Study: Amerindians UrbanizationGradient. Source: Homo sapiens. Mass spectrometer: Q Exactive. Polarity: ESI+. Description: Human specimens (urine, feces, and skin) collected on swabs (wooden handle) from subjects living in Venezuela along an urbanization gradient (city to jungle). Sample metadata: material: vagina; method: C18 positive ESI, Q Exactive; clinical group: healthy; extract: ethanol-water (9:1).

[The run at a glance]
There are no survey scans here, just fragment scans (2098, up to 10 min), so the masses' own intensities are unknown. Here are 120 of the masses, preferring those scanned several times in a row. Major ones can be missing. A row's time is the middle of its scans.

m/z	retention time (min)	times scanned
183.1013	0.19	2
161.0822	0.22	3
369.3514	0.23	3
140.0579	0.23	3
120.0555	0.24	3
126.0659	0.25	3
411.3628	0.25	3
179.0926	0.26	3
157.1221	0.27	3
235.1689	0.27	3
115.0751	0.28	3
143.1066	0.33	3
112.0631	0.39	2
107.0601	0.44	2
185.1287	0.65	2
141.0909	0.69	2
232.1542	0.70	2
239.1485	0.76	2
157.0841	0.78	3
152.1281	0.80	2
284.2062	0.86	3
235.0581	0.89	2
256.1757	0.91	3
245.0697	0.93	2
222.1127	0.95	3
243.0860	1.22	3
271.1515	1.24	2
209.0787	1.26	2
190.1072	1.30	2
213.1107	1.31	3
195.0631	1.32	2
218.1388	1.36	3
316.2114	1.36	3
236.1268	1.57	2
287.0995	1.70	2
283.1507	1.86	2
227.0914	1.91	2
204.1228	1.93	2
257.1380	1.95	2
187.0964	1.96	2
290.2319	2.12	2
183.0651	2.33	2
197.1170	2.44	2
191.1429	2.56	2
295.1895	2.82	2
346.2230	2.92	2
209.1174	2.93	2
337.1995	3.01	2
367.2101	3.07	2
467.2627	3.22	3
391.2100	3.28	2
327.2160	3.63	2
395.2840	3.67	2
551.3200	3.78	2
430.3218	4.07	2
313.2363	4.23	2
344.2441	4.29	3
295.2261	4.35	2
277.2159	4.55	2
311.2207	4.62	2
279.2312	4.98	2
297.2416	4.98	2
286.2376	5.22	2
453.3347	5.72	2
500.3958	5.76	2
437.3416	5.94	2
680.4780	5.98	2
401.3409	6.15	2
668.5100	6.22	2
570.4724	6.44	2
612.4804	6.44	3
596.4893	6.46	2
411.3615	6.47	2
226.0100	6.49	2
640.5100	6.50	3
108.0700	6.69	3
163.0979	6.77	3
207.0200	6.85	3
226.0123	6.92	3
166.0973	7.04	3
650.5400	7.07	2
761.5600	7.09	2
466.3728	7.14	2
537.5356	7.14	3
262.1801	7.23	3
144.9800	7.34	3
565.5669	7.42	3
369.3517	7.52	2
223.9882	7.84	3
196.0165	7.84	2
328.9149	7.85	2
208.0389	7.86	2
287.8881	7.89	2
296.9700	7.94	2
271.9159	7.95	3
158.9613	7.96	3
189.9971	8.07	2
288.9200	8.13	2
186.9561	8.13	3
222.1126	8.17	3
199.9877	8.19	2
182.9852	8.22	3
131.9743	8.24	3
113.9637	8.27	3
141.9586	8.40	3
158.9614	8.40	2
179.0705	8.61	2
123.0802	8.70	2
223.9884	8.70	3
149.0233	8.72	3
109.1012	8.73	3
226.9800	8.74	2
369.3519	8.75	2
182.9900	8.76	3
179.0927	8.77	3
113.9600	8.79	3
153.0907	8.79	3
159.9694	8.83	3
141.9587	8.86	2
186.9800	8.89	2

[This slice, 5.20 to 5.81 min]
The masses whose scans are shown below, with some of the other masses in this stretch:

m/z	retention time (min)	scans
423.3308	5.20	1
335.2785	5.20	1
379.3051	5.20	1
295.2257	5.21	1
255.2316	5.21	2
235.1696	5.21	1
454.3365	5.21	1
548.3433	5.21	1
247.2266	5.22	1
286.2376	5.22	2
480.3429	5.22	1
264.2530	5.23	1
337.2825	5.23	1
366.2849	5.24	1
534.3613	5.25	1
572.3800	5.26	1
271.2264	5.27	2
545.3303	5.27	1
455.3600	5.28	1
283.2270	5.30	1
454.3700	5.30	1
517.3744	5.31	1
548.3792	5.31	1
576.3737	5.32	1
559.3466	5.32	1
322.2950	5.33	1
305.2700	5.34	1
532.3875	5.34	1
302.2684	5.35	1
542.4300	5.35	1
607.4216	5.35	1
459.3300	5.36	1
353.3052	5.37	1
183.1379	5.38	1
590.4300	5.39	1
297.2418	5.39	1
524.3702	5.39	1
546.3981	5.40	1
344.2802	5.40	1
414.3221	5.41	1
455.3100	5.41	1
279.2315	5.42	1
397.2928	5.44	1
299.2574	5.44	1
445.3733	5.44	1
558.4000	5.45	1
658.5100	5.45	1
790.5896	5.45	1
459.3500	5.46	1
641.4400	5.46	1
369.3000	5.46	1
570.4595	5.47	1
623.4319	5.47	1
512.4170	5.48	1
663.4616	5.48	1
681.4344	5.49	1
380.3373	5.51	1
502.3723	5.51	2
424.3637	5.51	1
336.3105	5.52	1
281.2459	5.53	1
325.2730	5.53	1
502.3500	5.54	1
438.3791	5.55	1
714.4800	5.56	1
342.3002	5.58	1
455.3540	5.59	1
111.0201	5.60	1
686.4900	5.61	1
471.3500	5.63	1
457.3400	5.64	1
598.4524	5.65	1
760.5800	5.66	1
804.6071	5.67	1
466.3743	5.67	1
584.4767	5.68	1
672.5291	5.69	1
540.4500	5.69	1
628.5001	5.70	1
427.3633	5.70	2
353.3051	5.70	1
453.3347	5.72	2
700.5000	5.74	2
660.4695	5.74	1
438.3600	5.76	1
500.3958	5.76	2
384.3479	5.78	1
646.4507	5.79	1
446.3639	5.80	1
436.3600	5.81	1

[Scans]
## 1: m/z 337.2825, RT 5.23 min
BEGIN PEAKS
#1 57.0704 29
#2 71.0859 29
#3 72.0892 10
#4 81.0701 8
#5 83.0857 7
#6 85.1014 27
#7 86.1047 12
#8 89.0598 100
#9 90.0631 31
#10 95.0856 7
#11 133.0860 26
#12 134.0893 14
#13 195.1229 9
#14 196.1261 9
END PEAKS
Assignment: By mass alone: 95.0856 C7H11+, 89.0598 C4H9O2+, 85.1014 C6H13+, 83.0857 C6H11+, 81.0701 C6H9+, 71.0859 C5H11+, 57.0704 C4H9+.

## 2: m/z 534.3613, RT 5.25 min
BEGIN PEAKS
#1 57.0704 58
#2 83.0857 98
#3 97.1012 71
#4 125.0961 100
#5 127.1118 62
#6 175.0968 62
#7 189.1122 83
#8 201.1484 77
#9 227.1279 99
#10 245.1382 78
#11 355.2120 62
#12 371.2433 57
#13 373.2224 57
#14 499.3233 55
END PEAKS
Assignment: C27H52NO9+; most likely C27H48O9 as [M+NH4]+. No structure assigned. A better scan would help confirm this. (p = 0.83).
Peaks: 373.2224: C19H33O7+ (C8H19NO2 lost); 371.2433: C20H35O6+ (C7H17NO3 lost); 245.1382: C12H21O5+; 227.1279: C12H19O4+; 201.1484: C11H21O3+; 189.1122: C9H17O4+; 175.0968: C8H15O4+; 127.1118: C8H15O+; 97.1012: C7H13+; 83.0857: C6H11+; 57.0704: C4H9+

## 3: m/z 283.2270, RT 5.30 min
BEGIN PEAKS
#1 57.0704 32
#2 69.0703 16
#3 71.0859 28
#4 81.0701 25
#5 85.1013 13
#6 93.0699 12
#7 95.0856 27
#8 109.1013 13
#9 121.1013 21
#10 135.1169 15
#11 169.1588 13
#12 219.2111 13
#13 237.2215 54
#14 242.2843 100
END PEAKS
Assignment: Composition C17H31O3+; not identified further. A better scan would help confirm this. (p = 0.95).
Peaks: 237.2215: C16H29O+ (CH2O2 lost); 219.2111: C16H27+ (CH2O2 + H2O lost); 169.1588: C11H21O+ (C6H10O2 lost); 135.1169: C10H15+ (C7H16O3 lost); 109.1013: C8H13+ (C9H18O3 lost); 95.0856: C7H11+ (C10H20O3 lost); 93.0699: C7H9+ (C10H22O3 lost); 85.1013: C6H13+ (C11H18O3 lost); 81.0701: C6H9+; 71.0859: C5H11+; 69.0703: C5H9+; 57.0704: C4H9+

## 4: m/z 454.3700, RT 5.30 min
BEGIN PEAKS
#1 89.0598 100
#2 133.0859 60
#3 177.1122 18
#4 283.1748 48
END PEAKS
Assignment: [M+NH4]+ of C23H48O7; a weak lead is CCCCCCCCCCCOCCOCCOCCOCCOCCOCCO or something close to it. (p = 0.64).
Peaks: 283.1748: C12H27O7+ (C11H25N lost); 177.1122: C8H17O4+; 89.0598: C4H9O2+

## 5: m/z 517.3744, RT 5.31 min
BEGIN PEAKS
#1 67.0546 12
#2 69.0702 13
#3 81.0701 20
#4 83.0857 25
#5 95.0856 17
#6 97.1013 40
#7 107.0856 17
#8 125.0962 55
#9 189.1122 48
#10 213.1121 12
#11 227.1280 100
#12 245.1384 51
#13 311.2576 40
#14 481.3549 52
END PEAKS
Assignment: Best ion formula, uncertain: C28H53O8+.
Peaks: 481.3549: C28H49O6+ (2 H2O lost); 311.2576: C19H35O3+; 245.1384: C12H21O5+; 227.1280: C12H19O4+; 213.1121: C11H17O4+; 189.1122: C9H17O4+; 107.0856: C8H11+; 97.1013: C7H13+; 95.0856: C7H11+; 83.0857: C6H11+; 81.0701: C6H9+; 69.0702: C5H9+; 67.0546: C5H7+

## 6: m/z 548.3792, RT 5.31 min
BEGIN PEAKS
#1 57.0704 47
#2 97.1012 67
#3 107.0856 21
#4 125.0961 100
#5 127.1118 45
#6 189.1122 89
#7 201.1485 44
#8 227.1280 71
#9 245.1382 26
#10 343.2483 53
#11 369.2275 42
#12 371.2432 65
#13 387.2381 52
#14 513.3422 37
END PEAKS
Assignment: Best ion formula, uncertain: C28H54NO9+.
Peaks: 513.3422: C28H49O8+ (H2O + NH3 lost); 387.2381: C20H35O7+ (C8H19NO2 lost); 371.2432: C20H35O6+ (C8H19NO3 lost); 343.2483: C19H35O5+; 245.1382: C12H21O5+; 227.1280: C12H19O4+; 201.1485: C11H21O3+; 189.1122: C9H17O4+; 127.1118: C8H15O+; 107.0856: C8H11+; 97.1012: C7H13+; 57.0704: C4H9+

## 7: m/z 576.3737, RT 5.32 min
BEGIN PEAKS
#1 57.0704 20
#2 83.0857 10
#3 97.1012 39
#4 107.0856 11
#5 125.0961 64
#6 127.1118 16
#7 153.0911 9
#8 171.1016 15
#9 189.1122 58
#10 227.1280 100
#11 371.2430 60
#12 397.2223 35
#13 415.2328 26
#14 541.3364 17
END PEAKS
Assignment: Best ion formula, uncertain: C29H54NO10+.
Peaks: 541.3364: C29H49O9+ (H2O + NH3 lost); 415.2328: C21H35O8+ (C8H19NO2 lost); 371.2430: C20H35O6+; 227.1280: C12H19O4+; 189.1122: C9H17O4+; 171.1016: C9H15O3+; 153.0911: C9H13O2+; 127.1118: C8H15O+; 107.0856: C8H11+; 97.1012: C7H13+; 83.0857: C6H11+; 57.0704: C4H9+

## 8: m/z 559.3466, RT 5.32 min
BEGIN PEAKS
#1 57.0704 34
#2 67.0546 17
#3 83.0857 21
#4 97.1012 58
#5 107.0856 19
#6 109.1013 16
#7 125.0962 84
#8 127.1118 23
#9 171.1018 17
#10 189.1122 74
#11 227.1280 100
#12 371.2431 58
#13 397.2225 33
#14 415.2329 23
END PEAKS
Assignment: Best ion formula, uncertain: C29H51O10+.
Peaks: 415.2329: C21H35O8+ (C8H16O2 lost); 397.2225: C21H33O7+ (C8H18O3 lost); 371.2431: C20H35O6+ (C9H16O4 lost); 227.1280: C12H19O4+; 189.1122: C9H17O4+; 171.1018: C9H15O3+; 127.1118: C8H15O+; 109.1013: C8H13+; 107.0856: C8H11+; 97.1012: C7H13+; 83.0857: C6H11+; 67.0546: C5H7+; 57.0704: C4H9+

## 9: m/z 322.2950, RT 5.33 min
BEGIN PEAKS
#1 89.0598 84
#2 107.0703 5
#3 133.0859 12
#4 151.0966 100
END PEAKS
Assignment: [M+NH4]+ of C17H36O4; a weak lead is 2-[2-(2-undecoxyethoxy)ethoxy]ethanol, CCCCCCCCCCCOCCOCCOCCO or something close to it. (p = 0.68).
Peaks: 151.0966: C6H15O4+ (C11H25N lost); 107.0703: C4H11O3+

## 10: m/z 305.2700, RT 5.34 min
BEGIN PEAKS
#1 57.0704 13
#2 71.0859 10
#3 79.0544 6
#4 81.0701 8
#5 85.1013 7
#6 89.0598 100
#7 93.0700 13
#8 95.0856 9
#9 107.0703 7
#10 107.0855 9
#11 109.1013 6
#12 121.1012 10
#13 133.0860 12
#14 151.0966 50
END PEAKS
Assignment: Elutes with scan 9, and the two masses fit one molecule, C17H36O4, as [M+NH4]+ there and [M+H]+ here. [M+H]+ of C17H36O4; a weak lead is 2-[2-(2-undecoxyethoxy)ethoxy]ethanol, CCCCCCCCCCCOCCOCCOCCO or something close to it. (p = 0.66).
Peaks: 151.0966: C6H15O4+ (C11H22 lost); 109.1013: C8H13+; 107.0855: C8H11+; 107.0703: C4H11O3+ (C13H26O lost); 95.0856: C7H11+; 93.0700: C7H9+; 85.1013: C6H13+; 81.0701: C6H9+; 79.0544: C6H7+; 71.0859: C5H11+; 57.0704: C4H9+

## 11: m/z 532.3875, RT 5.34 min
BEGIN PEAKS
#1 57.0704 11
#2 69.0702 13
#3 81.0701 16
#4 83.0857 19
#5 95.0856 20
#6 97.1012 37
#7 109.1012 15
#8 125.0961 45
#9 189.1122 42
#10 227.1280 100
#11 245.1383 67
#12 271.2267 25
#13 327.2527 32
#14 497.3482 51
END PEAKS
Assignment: Best ion formula, uncertain: C28H54NO8+.
Peaks: 497.3482: C28H49O7+ (H2O + NH3 lost); 327.2527: C19H35O4+; 271.2267: C16H31O3+; 245.1383: C12H21O5+; 227.1280: C12H19O4+; 189.1122: C9H17O4+; 109.1012: C8H13+; 97.1012: C7H13+; 95.0856: C7H11+; 83.0857: C6H11+; 81.0701: C6H9+; 69.0702: C5H9+; 57.0704: C4H9+

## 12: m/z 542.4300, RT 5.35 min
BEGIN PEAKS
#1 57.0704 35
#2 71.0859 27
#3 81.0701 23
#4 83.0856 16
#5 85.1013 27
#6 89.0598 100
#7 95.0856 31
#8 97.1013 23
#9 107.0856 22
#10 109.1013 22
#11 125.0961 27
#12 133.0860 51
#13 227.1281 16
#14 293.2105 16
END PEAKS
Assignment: [M+NH4]+ of C27H56O9; a weak lead is CCCCCCCCCCCOCCOCCOCCOCCOCCOCCOCCOCCO or something close to it. (p = 0.51).
Peaks: 293.2105: C18H29O3+; 227.1281: C12H19O4+; 109.1013: C8H13+; 107.0856: C8H11+; 97.1013: C7H13+; 95.0856: C7H11+; 89.0598: C4H9O2+; 85.1013: C6H13+; 83.0856: C6H11+; 81.0701: C6H9+; 71.0859: C5H11+; 57.0704: C4H9+
Structure candidates for C27H56O9 [M+NH4]+, most likely first: CCCCCCCCCCCOCCOCCOCCOCCOCCOCCOCCOCCO: 42%; not listed: 58%

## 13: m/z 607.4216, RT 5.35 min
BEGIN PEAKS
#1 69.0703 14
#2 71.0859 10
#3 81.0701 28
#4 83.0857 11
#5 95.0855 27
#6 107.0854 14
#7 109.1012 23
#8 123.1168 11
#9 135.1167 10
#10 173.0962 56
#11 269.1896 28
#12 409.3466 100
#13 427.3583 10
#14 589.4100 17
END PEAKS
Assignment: C35H59O8+; most likely C35H58O8 as [M+H]+. No structure assigned. (p = 0.75).
Peaks: 589.4100: C35H57O7+ (H2O lost); 427.3583: C29H47O2+ (C6H12O6 lost); 409.3466: C29H45O+ (C6H14O7 lost); 269.1896: C19H25O+; 173.0962: C12H13O+; 135.1167: C10H15+; 123.1168: C9H15+; 109.1012: C8H13+; 107.0854: C8H11+; 95.0855: C7H11+; 83.0857: C6H11+; 81.0701: C6H9+; 71.0859: C5H11+; 69.0703: C5H9+

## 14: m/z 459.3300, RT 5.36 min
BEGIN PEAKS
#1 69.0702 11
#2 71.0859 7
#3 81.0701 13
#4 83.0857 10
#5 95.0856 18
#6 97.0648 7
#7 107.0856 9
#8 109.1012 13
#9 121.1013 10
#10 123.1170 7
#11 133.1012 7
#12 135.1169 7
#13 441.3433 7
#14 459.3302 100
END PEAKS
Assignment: Best ion formula, uncertain: C23H48NaO7+. This ion alone may not settle the call. (p = 0.66).
Peaks: 459.3302: C23H48NaO7+ precursor; 135.1169: C10H15+; 123.1170: C9H15+; 109.1012: C8H13+; 107.0856: C8H11+; 97.0648: C6H9O+; 95.0856: C7H11+; 83.0857: C6H11+; 81.0701: C6H9+; 71.0859: C5H11+; 69.0702: C5H9+

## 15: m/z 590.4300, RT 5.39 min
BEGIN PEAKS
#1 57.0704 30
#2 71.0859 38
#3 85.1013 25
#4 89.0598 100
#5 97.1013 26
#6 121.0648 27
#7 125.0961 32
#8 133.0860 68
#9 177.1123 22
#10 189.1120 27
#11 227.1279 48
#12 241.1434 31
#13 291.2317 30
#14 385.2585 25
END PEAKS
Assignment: C31H60NO9+; most likely C31H56O9 as [M+NH4]+. No structure assigned. (p = 0.71).
Peaks: 385.2585: C21H37O6+; 291.2317: C19H31O2+; 241.1434: C13H21O4+; 227.1279: C12H19O4+; 189.1120: C9H17O4+; 121.0648: C8H9O+; 97.1013: C7H13+; 85.1013: C6H13+; 71.0859: C5H11+; 57.0704: C4H9+
Structure candidates for C31H56O9 [M+NH4]+, most likely first: CCCCCCCCCc1ccc(OCCOCCOCCOCCOCCOCCOCCOCCO)cc1: 22%; CCCCCCC(C)(C)c1ccc(OCCOCCOCCOCCOCCOCCOCCOCCO)cc1: 5%; not listed: 73%

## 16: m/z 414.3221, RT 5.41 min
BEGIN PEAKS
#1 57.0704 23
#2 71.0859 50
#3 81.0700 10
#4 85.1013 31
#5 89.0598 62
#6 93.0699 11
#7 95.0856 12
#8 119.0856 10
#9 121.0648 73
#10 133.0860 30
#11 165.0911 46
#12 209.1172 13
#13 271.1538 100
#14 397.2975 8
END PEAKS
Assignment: [M+NH4]+ of C23H40O5; a weak lead is nonoxynol 4, CCCCCCCCCc1ccc(OCCOCCOCCOCCO)cc1 or something close to it. (p = 0.51).
Peaks: 397.2975: C23H41O5+ (NH3 lost); 271.1538: C14H23O5+ (C9H21N lost); 209.1172: C12H17O3+; 165.0911: C10H13O2+; 121.0648: C8H9O+; 119.0856: C9H11+; 95.0856: C7H11+; 93.0699: C7H9+; 85.1013: C6H13+; 81.0700: C6H9+; 71.0859: C5H11+; 57.0704: C4H9+

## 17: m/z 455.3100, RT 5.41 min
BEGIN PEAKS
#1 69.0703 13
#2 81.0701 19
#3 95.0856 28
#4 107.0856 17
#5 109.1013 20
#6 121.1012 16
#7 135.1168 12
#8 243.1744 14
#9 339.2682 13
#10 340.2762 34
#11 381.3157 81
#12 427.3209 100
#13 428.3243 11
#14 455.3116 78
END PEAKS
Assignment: By mass alone: 135.1168 C10H15+, 109.1013 C8H13+, 107.0856 C8H11+, 95.0856 C7H11+, 81.0701 C6H9+, 69.0703 C5H9+.

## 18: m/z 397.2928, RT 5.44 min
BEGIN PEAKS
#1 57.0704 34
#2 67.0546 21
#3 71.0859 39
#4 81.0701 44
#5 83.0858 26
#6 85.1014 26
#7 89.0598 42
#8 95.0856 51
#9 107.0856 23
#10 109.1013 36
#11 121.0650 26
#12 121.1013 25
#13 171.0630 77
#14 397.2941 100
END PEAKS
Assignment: Appears at about the same time as scan 16, and together they fit one molecule, C23H40O5, as [M+NH4]+ there and [M+H]+ here. That would make the ion C23H41O5+.
Peaks: 397.2941: C23H41O5+ precursor; 121.0650: C8H9O+; 109.1013: C8H13+; 107.0856: C8H11+; 95.0856: C7H11+; 85.1014: C6H13+; 83.0858: C6H11+; 81.0701: C6H9+; 71.0859: C5H11+; 67.0546: C5H7+; 57.0704: C4H9+
Structure candidates for C23H40O5 [M+H]+, most likely first: CCCCCCC(C)(C)c1ccc(OCCOCCOCCOCCO)cc1: 14%; nonoxynol 4, CCCCCCCCCc1ccc(OCCOCCOCCOCCO)cc1: 12%; not listed: 74%

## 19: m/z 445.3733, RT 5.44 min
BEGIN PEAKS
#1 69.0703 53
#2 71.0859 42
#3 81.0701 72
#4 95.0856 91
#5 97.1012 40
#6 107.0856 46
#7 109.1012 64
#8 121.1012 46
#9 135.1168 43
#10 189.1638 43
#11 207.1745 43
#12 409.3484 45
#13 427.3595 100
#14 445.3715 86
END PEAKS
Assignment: Candidate ion formulas, none certain: C26H53O3S+, score 0.14. By mass alone: 135.1168 C10H15+, 109.1012 C8H13+, 107.0856 C8H11+, 97.1012 C7H13+, 95.0856 C7H11+, 81.0701 C6H9+, 71.0859 C5H11+, 69.0703 C5H9+.

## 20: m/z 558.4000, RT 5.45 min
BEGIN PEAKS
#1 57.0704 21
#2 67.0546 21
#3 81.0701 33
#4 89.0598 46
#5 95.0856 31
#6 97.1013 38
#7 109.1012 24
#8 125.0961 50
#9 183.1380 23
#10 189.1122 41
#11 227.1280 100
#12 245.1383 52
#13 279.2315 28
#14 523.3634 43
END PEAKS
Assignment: Best ion formula, uncertain: C30H56NO8+.
Peaks: 523.3634: C30H51O7+ (H2O + NH3 lost); 279.2315: C18H31O2+; 245.1383: C12H21O5+; 227.1280: C12H19O4+; 189.1122: C9H17O4+; 183.1380: C11H19O2+; 109.1012: C8H13+; 97.1013: C7H13+; 95.0856: C7H11+; 81.0701: C6H9+; 67.0546: C5H7+; 57.0704: C4H9+

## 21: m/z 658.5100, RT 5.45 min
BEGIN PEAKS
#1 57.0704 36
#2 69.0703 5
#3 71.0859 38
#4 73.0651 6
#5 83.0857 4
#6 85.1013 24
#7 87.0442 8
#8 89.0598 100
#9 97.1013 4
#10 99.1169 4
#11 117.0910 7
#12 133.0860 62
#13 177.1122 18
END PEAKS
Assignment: [M+NH4]+ of C33H68O11; a weak lead is C13-Alcohol-10-ethoxylate, CCCCCCCCCCCCCOCCOCCOCCOCCOCCOCCOCCOCCOCCOCCO or something close to it. (p = 0.53).
Peaks: 177.1122: C8H17O4+; 117.0910: C6H13O2+; 99.1169: C7H15+; 97.1013: C7H13+; 89.0598: C4H9O2+; 87.0442: C4H7O2+; 85.1013: C6H13+; 83.0857: C6H11+; 73.0651: C4H9O+; 71.0859: C5H11+; 69.0703: C5H9+; 57.0704: C4H9+
Structure candidates for C33H68O11 [M+NH4]+, most likely first: C13-Alcohol-10-ethoxylate, CCCCCCCCCCCCCOCCOCCOCCOCCOCCOCCOCCOCCOCCOCCO: 38%; CC(C)CCCCCCCCCCOCCOCCOCCOCCOCCOCCOCCOCCOCCOCCO: 4%; not listed: 58%

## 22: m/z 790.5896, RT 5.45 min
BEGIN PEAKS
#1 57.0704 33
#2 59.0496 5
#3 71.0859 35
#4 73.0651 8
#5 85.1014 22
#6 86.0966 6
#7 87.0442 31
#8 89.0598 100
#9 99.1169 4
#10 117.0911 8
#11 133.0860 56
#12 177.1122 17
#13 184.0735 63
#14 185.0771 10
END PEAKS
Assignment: By mass alone: 89.0598 C4H9O2+, 87.0442 C4H7O2+, 86.0966 C5H12N+, 85.1014 C6H13+, 71.0859 C5H11+, 57.0704 C4H9+.

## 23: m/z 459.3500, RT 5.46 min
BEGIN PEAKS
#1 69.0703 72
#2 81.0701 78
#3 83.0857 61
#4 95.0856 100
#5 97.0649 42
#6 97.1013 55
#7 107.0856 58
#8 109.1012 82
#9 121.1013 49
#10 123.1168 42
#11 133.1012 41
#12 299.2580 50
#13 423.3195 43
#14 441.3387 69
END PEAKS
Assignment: Candidate ion formulas, none certain: C26H51O4S+, score 0.45. Losses from the precursor: H2O to 441.3387. By mass alone: 123.1168 C9H15+, 109.1012 C8H13+, 107.0856 C8H11+, 97.1013 C7H13+, 95.0856 C7H11+, 83.0857 C6H11+, 81.0701 C6H9+, 69.0703 C5H9+.

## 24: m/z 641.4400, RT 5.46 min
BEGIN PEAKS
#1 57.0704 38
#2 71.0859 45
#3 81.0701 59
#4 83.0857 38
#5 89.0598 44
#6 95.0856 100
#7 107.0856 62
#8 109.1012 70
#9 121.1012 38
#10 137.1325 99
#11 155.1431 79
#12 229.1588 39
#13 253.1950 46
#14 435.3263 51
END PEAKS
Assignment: Best ion formula, uncertain: C39H61O7+. This ion alone may not settle the call. (p = 0.88).
Peaks: 435.3263: C30H43O2+; 253.1950: C19H25+; 229.1588: C16H21O+; 155.1431: C10H19O+; 137.1325: C10H17+; 109.1012: C8H13+; 107.0856: C8H11+; 95.0856: C7H11+; 83.0857: C6H11+; 81.0701: C6H9+; 71.0859: C5H11+; 57.0704: C4H9+

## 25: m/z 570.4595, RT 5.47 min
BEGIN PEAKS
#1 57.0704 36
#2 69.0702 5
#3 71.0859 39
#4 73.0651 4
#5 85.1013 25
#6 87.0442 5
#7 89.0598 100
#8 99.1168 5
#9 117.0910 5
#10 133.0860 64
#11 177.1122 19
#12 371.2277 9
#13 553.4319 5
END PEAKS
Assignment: [M+NH4]+ of C29H60O9; a weak lead is CCCCCCCCCCCCCOCCOCCOCCOCCOCCOCCOCCOCCO or something close to it. (p = 0.52).
Peaks: 553.4319: C29H61O9+ (NH3 lost); 371.2277: C16H35O9+ (C13H29N lost); 177.1122: C8H17O4+; 117.0910: C6H13O2+; 99.1168: C7H15+; 89.0598: C4H9O2+; 87.0442: C4H7O2+; 85.1013: C6H13+; 73.0651: C4H9O+; 71.0859: C5H11+; 69.0702: C5H9+; 57.0704: C4H9+
Structure candidates for C29H60O9 [M+NH4]+, most likely first: CCCCCCCCCCCCCOCCOCCOCCOCCOCCOCCOCCOCCO: 41%; CC(C)CCCCCCCCCCOCCOCCOCCOCCOCCOCCOCCOCCO: 10%; not listed: 49%

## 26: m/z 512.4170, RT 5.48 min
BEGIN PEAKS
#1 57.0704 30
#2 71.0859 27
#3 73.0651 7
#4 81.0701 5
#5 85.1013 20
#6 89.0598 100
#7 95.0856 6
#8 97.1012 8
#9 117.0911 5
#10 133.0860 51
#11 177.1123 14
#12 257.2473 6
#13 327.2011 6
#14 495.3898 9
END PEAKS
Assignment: [M+NH4]+ of C26H54O8; a weak lead is Dodecylheptaglycol, CCCCCCCCCCCCOCCOCCOCCOCCOCCOCCOCCO or something close to it. (p = 0.52). Likely class: Organooxygen compounds.
Peaks: 495.3898: C26H55O8+ (NH3 lost); 327.2011: C14H31O8+ (C12H27N lost); 257.2473: C16H33O2+; 177.1123: C8H17O4+; 117.0911: C6H13O2+; 97.1012: C7H13+; 95.0856: C7H11+; 89.0598: C4H9O2+; 85.1013: C6H13+; 81.0701: C6H9+; 73.0651: C4H9O+; 71.0859: C5H11+; 57.0704: C4H9+

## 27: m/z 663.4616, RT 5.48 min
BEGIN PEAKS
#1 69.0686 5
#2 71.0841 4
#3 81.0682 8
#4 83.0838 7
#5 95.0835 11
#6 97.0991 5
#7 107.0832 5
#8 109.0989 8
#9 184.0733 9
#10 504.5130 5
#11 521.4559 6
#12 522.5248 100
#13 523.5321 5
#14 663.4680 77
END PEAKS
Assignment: Appears at about the same time as scan 21, and together they fit one molecule, C33H68O11, as [M+NH4]+ there and [M+Na]+ here. That would make the ion C33H68NaO11+.

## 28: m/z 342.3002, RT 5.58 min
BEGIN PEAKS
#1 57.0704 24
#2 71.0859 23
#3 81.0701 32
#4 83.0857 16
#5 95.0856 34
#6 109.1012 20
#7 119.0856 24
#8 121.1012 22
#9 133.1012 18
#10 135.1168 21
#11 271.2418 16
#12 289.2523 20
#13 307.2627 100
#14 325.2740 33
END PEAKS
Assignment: Composition C20H40NO3+; not identified further. (p = 1.00).
Peaks: 325.2740: C20H37O3+ (NH3 lost); 307.2627: C20H35O2+ (H2O + NH3 lost); 289.2523: C20H33O+ (2 H2O + NH3 lost); 271.2418: C20H31+; 135.1168: C10H15+; 119.0856: C9H11+; 109.1012: C8H13+; 95.0856: C7H11+; 83.0857: C6H11+; 81.0701: C6H9+; 71.0859: C5H11+; 57.0704: C4H9+

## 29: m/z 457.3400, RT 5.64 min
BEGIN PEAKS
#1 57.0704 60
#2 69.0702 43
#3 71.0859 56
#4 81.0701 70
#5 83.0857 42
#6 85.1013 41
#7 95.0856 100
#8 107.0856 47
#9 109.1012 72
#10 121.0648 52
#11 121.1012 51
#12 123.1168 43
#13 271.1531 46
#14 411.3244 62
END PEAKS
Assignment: By mass alone: 123.1168 C9H15+, 109.1012 C8H13+, 107.0856 C8H11+, 95.0856 C7H11+, 85.1013 C6H13+, 83.0857 C6H11+, 81.0701 C6H9+, 71.0859 C5H11+, 69.0702 C5H9+, 57.0704 C4H9+.

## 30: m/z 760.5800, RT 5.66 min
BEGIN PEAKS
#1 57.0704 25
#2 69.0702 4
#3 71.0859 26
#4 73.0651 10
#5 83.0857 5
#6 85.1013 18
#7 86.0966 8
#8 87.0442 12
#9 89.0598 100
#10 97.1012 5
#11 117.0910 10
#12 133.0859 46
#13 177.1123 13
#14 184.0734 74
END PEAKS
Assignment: PC 34:1, C42H82NO8P, [M+H]+; phosphatidylcholine by its class-specific fragments.
Peaks: 184.0734: C5H15NO4P+; 117.0910: C6H13O2+; 97.1012: C7H13+; 87.0442: C4H7O2+; 86.0966: C5H12N+; 85.1013: C6H13+; 83.0857: C6H11+; 73.0651: C4H9O+; 71.0859: C5H11+; 69.0702: C5H9+; 57.0704: C4H9+

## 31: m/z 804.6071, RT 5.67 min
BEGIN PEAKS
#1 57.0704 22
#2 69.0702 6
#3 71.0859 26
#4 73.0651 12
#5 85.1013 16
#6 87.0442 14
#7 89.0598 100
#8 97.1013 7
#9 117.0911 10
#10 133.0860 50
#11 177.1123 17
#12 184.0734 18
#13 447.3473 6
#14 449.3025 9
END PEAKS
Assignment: C40H86NO14+; most likely C40H82O14 as [M+NH4]+. No structure assigned. (p = 0.93).
Peaks: 177.1123: C8H17O4+; 117.0911: C6H13O2+; 97.1013: C7H13+; 89.0598: C4H9O2+; 87.0442: C4H7O2+; 85.1013: C6H13+; 73.0651: C4H9O+; 71.0859: C5H11+; 69.0702: C5H9+; 57.0704: C4H9+
Structure candidates for C40H82O14 [M+NH4]+, most likely first: CCCCCCCCCCCCCCOCCOCCOCCOCCOCCOCCOCCOCCOCCOCCOCCOCCOCCO: 51%; not listed: 49%

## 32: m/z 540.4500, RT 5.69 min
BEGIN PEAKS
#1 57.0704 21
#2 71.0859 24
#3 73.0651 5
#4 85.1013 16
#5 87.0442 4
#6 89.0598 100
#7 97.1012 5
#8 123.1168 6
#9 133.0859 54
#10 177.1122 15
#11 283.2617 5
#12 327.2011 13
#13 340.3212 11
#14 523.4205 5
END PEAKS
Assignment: C28H62NO8+; most likely C28H58O8 as [M+NH4]+. No structure assigned. (p = 0.96). Likely class: Organooxygen compounds.
Peaks: 523.4205: C28H59O8+ (NH3 lost); 327.2011: C14H31O8+; 283.2617: C18H35O2+; 123.1168: C9H15+; 97.1012: C7H13+; 87.0442: C4H7O2+; 85.1013: C6H13+; 73.0651: C4H9O+; 71.0859: C5H11+; 57.0704: C4H9+
Structure candidates for C28H58O8 [M+NH4]+, most likely first: CCCCCCCCCCCCCCOCCOCCOCCOCCOCCOCCOCCO: 48%; not listed: 52%

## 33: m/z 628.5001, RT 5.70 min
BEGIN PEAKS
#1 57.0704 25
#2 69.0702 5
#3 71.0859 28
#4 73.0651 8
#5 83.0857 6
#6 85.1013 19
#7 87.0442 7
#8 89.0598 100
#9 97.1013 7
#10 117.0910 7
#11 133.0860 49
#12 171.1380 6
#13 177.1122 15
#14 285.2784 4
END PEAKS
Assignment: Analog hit: Polidocanol | CCCCCCCCCCCCOCCOCCOCCOCCOCCOCCOCCOCCOCCO | [M+NH4]+ | delta +28.0313 | +C2H4. Ion C32H70NO10+, neutral C32H66O10. Reads as C2H4 more (chain two carbons longer, or two methyls). The link is tentative.
Peaks: 285.2784: C18H37O2+; 177.1122: C8H17O4+; 117.0910: C6H13O2+; 97.1013: C7H13+; 89.0598: C4H9O2+; 87.0442: C4H7O2+; 85.1013: C6H13+; 83.0857: C6H11+; 73.0651: C4H9O+; 71.0859: C5H11+; 69.0702: C5H9+; 57.0704: C4H9+

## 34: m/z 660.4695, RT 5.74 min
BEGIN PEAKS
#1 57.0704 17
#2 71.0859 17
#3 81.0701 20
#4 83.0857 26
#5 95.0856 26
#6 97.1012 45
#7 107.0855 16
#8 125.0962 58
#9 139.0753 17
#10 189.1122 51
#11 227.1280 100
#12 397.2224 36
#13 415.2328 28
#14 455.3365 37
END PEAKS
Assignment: C35H66NO10+; most likely C35H62O10 as [M+NH4]+. No structure assigned. (p = 0.96).
Peaks: 455.3365: C26H47O6+; 415.2328: C21H35O8+; 227.1280: C12H19O4+; 189.1122: C9H17O4+; 139.0753: C8H11O2+; 107.0855: C8H11+; 97.1012: C7H13+; 95.0856: C7H11+; 83.0857: C6H11+; 81.0701: C6H9+; 71.0859: C5H11+; 57.0704: C4H9+

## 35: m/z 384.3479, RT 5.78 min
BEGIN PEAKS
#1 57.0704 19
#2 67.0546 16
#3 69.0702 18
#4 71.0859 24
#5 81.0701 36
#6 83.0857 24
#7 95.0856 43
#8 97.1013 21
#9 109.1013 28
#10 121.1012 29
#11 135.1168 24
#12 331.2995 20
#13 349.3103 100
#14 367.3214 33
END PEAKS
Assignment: Level 3: related to FA 22:1 amide, with +CH2O2 (+46.0055 Da). Ion C23H46NO3+, neutral C23H45NO3. The scaffold is a hypothesis.
Peaks: 367.3214: C23H43O3+ (NH3 lost); 349.3103: C23H41O2+ (H2O + NH3 lost); 135.1168: C10H15+; 109.1013: C8H13+; 97.1013: C7H13+; 95.0856: C7H11+; 83.0857: C6H11+; 81.0701: C6H9+; 71.0859: C5H11+; 69.0702: C5H9+; 67.0546: C5H7+; 57.0704: C4H9+

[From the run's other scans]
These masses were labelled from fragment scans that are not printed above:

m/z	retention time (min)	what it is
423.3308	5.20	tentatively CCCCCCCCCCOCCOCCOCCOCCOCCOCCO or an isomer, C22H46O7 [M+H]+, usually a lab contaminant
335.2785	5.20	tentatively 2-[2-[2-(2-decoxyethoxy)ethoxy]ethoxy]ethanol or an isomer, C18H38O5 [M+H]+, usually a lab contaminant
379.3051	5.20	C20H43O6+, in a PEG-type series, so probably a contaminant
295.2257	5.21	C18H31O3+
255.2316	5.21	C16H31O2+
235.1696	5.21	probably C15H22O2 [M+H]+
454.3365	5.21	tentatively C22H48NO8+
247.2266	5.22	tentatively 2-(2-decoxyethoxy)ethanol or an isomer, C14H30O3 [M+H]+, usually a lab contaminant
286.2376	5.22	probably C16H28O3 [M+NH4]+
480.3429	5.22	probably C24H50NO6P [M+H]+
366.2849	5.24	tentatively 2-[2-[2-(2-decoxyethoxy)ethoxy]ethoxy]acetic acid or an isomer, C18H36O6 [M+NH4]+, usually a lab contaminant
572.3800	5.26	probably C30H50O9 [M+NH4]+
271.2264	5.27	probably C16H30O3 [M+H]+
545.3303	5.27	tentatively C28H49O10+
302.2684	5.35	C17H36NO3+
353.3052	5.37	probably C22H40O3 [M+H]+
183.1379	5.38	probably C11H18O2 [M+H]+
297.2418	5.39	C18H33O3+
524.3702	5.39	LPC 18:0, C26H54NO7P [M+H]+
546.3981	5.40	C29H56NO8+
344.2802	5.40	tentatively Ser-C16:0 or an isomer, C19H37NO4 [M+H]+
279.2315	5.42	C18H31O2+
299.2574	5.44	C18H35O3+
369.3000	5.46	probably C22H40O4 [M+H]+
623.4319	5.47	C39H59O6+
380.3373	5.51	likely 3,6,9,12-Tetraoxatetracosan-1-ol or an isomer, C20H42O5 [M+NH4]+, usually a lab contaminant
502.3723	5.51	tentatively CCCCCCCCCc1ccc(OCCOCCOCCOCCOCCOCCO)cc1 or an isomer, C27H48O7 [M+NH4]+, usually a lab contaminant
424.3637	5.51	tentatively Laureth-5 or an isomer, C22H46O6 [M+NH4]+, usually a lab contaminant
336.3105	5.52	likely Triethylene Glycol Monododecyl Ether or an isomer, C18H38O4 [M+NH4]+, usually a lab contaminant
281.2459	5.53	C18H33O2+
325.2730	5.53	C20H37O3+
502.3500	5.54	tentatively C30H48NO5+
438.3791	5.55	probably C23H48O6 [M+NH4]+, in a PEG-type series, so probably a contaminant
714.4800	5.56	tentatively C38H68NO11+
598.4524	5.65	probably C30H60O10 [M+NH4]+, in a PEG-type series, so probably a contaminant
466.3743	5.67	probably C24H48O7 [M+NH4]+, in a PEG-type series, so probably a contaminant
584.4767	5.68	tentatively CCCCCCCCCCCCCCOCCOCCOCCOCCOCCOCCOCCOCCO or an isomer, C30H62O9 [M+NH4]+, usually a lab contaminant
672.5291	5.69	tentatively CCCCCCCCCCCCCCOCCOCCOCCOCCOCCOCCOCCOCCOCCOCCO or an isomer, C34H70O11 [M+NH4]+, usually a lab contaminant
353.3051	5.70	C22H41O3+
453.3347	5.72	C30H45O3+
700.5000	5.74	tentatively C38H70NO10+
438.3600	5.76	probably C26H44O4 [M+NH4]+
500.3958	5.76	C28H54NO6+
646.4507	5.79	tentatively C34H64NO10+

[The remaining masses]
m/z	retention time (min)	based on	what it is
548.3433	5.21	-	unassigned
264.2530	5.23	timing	probably [M+NH4]+ of the molecule that gives 247.2266 (tentatively 2-(2-decoxyethoxy)ethanol or an isomer), usually a lab contaminant
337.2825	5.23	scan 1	unassigned
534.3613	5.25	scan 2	probably C27H48O9 [M+NH4]+
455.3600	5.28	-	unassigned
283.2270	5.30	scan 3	probably C17H31O3+
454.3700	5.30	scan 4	tentatively CCCCCCCCCCCOCCOCCOCCOCCOCCOCCO or an isomer, C23H48O7 [M+NH4]+, usually a lab contaminant
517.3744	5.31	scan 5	tentatively C28H53O8+
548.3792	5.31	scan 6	tentatively C28H54NO9+
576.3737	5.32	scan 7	tentatively C29H54NO10+
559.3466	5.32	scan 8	tentatively C29H51O10+
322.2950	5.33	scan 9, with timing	probably [M+NH4]+ of the molecule that gives 305.2700 (tentatively 2-[2-(2-undecoxyethoxy)ethoxy]ethanol or an isomer), usually a lab contaminant
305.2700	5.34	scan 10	tentatively 2-[2-(2-undecoxyethoxy)ethoxy]ethanol or an isomer, C17H36O4 [M+H]+, usually a lab contaminant
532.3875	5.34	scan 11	tentatively C28H54NO8+
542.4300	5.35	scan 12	tentatively CCCCCCCCCCCOCCOCCOCCOCCOCCOCCOCCOCCO or an isomer, C27H56O9 [M+NH4]+, usually a lab contaminant
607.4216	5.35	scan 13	probably C35H58O8 [M+H]+
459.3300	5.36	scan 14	tentatively C23H48NaO7+
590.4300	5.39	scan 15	probably C31H56O9 [M+NH4]+
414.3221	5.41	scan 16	tentatively nonoxynol 4 or an isomer, C23H40O5 [M+NH4]+, usually a lab contaminant
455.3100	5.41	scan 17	unassigned
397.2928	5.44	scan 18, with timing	probably [M+H]+ of the molecule that gives 414.3221 (tentatively nonoxynol 4 or an isomer), usually a lab contaminant
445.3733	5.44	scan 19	unassigned
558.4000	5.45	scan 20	tentatively C30H56NO8+
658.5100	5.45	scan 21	tentatively C13-Alcohol-10-ethoxylate or an isomer, C33H68O11 [M+NH4]+, usually a lab contaminant
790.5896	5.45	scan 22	unassigned
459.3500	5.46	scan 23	unassigned
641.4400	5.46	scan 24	tentatively C39H61O7+
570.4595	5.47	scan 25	tentatively CCCCCCCCCCCCCOCCOCCOCCOCCOCCOCCOCCOCCO or an isomer, C29H60O9 [M+NH4]+, usually a lab contaminant
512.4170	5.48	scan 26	tentatively Dodecylheptaglycol or an isomer, C26H54O8 [M+NH4]+, usually a lab contaminant
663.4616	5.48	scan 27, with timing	probably [M+Na]+ of the molecule that gives 658.5100 (tentatively C13-Alcohol-10-ethoxylate or an isomer), usually a lab contaminant
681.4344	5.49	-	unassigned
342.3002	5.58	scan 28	C20H40NO3+
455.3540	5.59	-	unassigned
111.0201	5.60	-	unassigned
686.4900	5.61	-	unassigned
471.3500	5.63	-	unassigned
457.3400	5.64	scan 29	unassigned
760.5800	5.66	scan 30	PC 34:1, C42H82NO8P [M+H]+
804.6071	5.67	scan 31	probably C40H82O14 [M+NH4]+
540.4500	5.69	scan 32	probably C28H58O8 [M+NH4]+, in a PEG-type series, so probably a contaminant
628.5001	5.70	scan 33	probably C32H66O10 [M+NH4]+, in a PEG-type series, so probably a contaminant
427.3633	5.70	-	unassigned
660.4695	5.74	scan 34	probably C35H62O10 [M+NH4]+
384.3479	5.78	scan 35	C23H46NO3+
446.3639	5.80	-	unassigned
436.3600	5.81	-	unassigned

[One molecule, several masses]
- At 5.22 min, 2 masses probably come from one molecule, tentatively 2-(2-decoxyethoxy)ethanol or an isomer (C14H30O3), usually a lab contaminant: 247.2266 [M+H]+ and 264.2530 [M+NH4]+.
- At 5.34 min, 2 masses probably come from one molecule, tentatively 2-[2-(2-undecoxyethoxy)ethoxy]ethanol or an isomer (C17H36O4), usually a lab contaminant: 305.2700 [M+H]+ and 322.2950 [M+NH4]+.
- At 5.41 min, 2 masses probably come from one molecule, tentatively nonoxynol 4 or an isomer (C23H40O5), usually a lab contaminant: 414.3221 [M+NH4]+ and 397.2928 [M+H]+.
- At 5.45 min, 2 masses probably come from one molecule, tentatively C13-Alcohol-10-ethoxylate or an isomer (C33H68O11), usually a lab contaminant: 658.5100 [M+NH4]+ and 663.4616 [M+Na]+.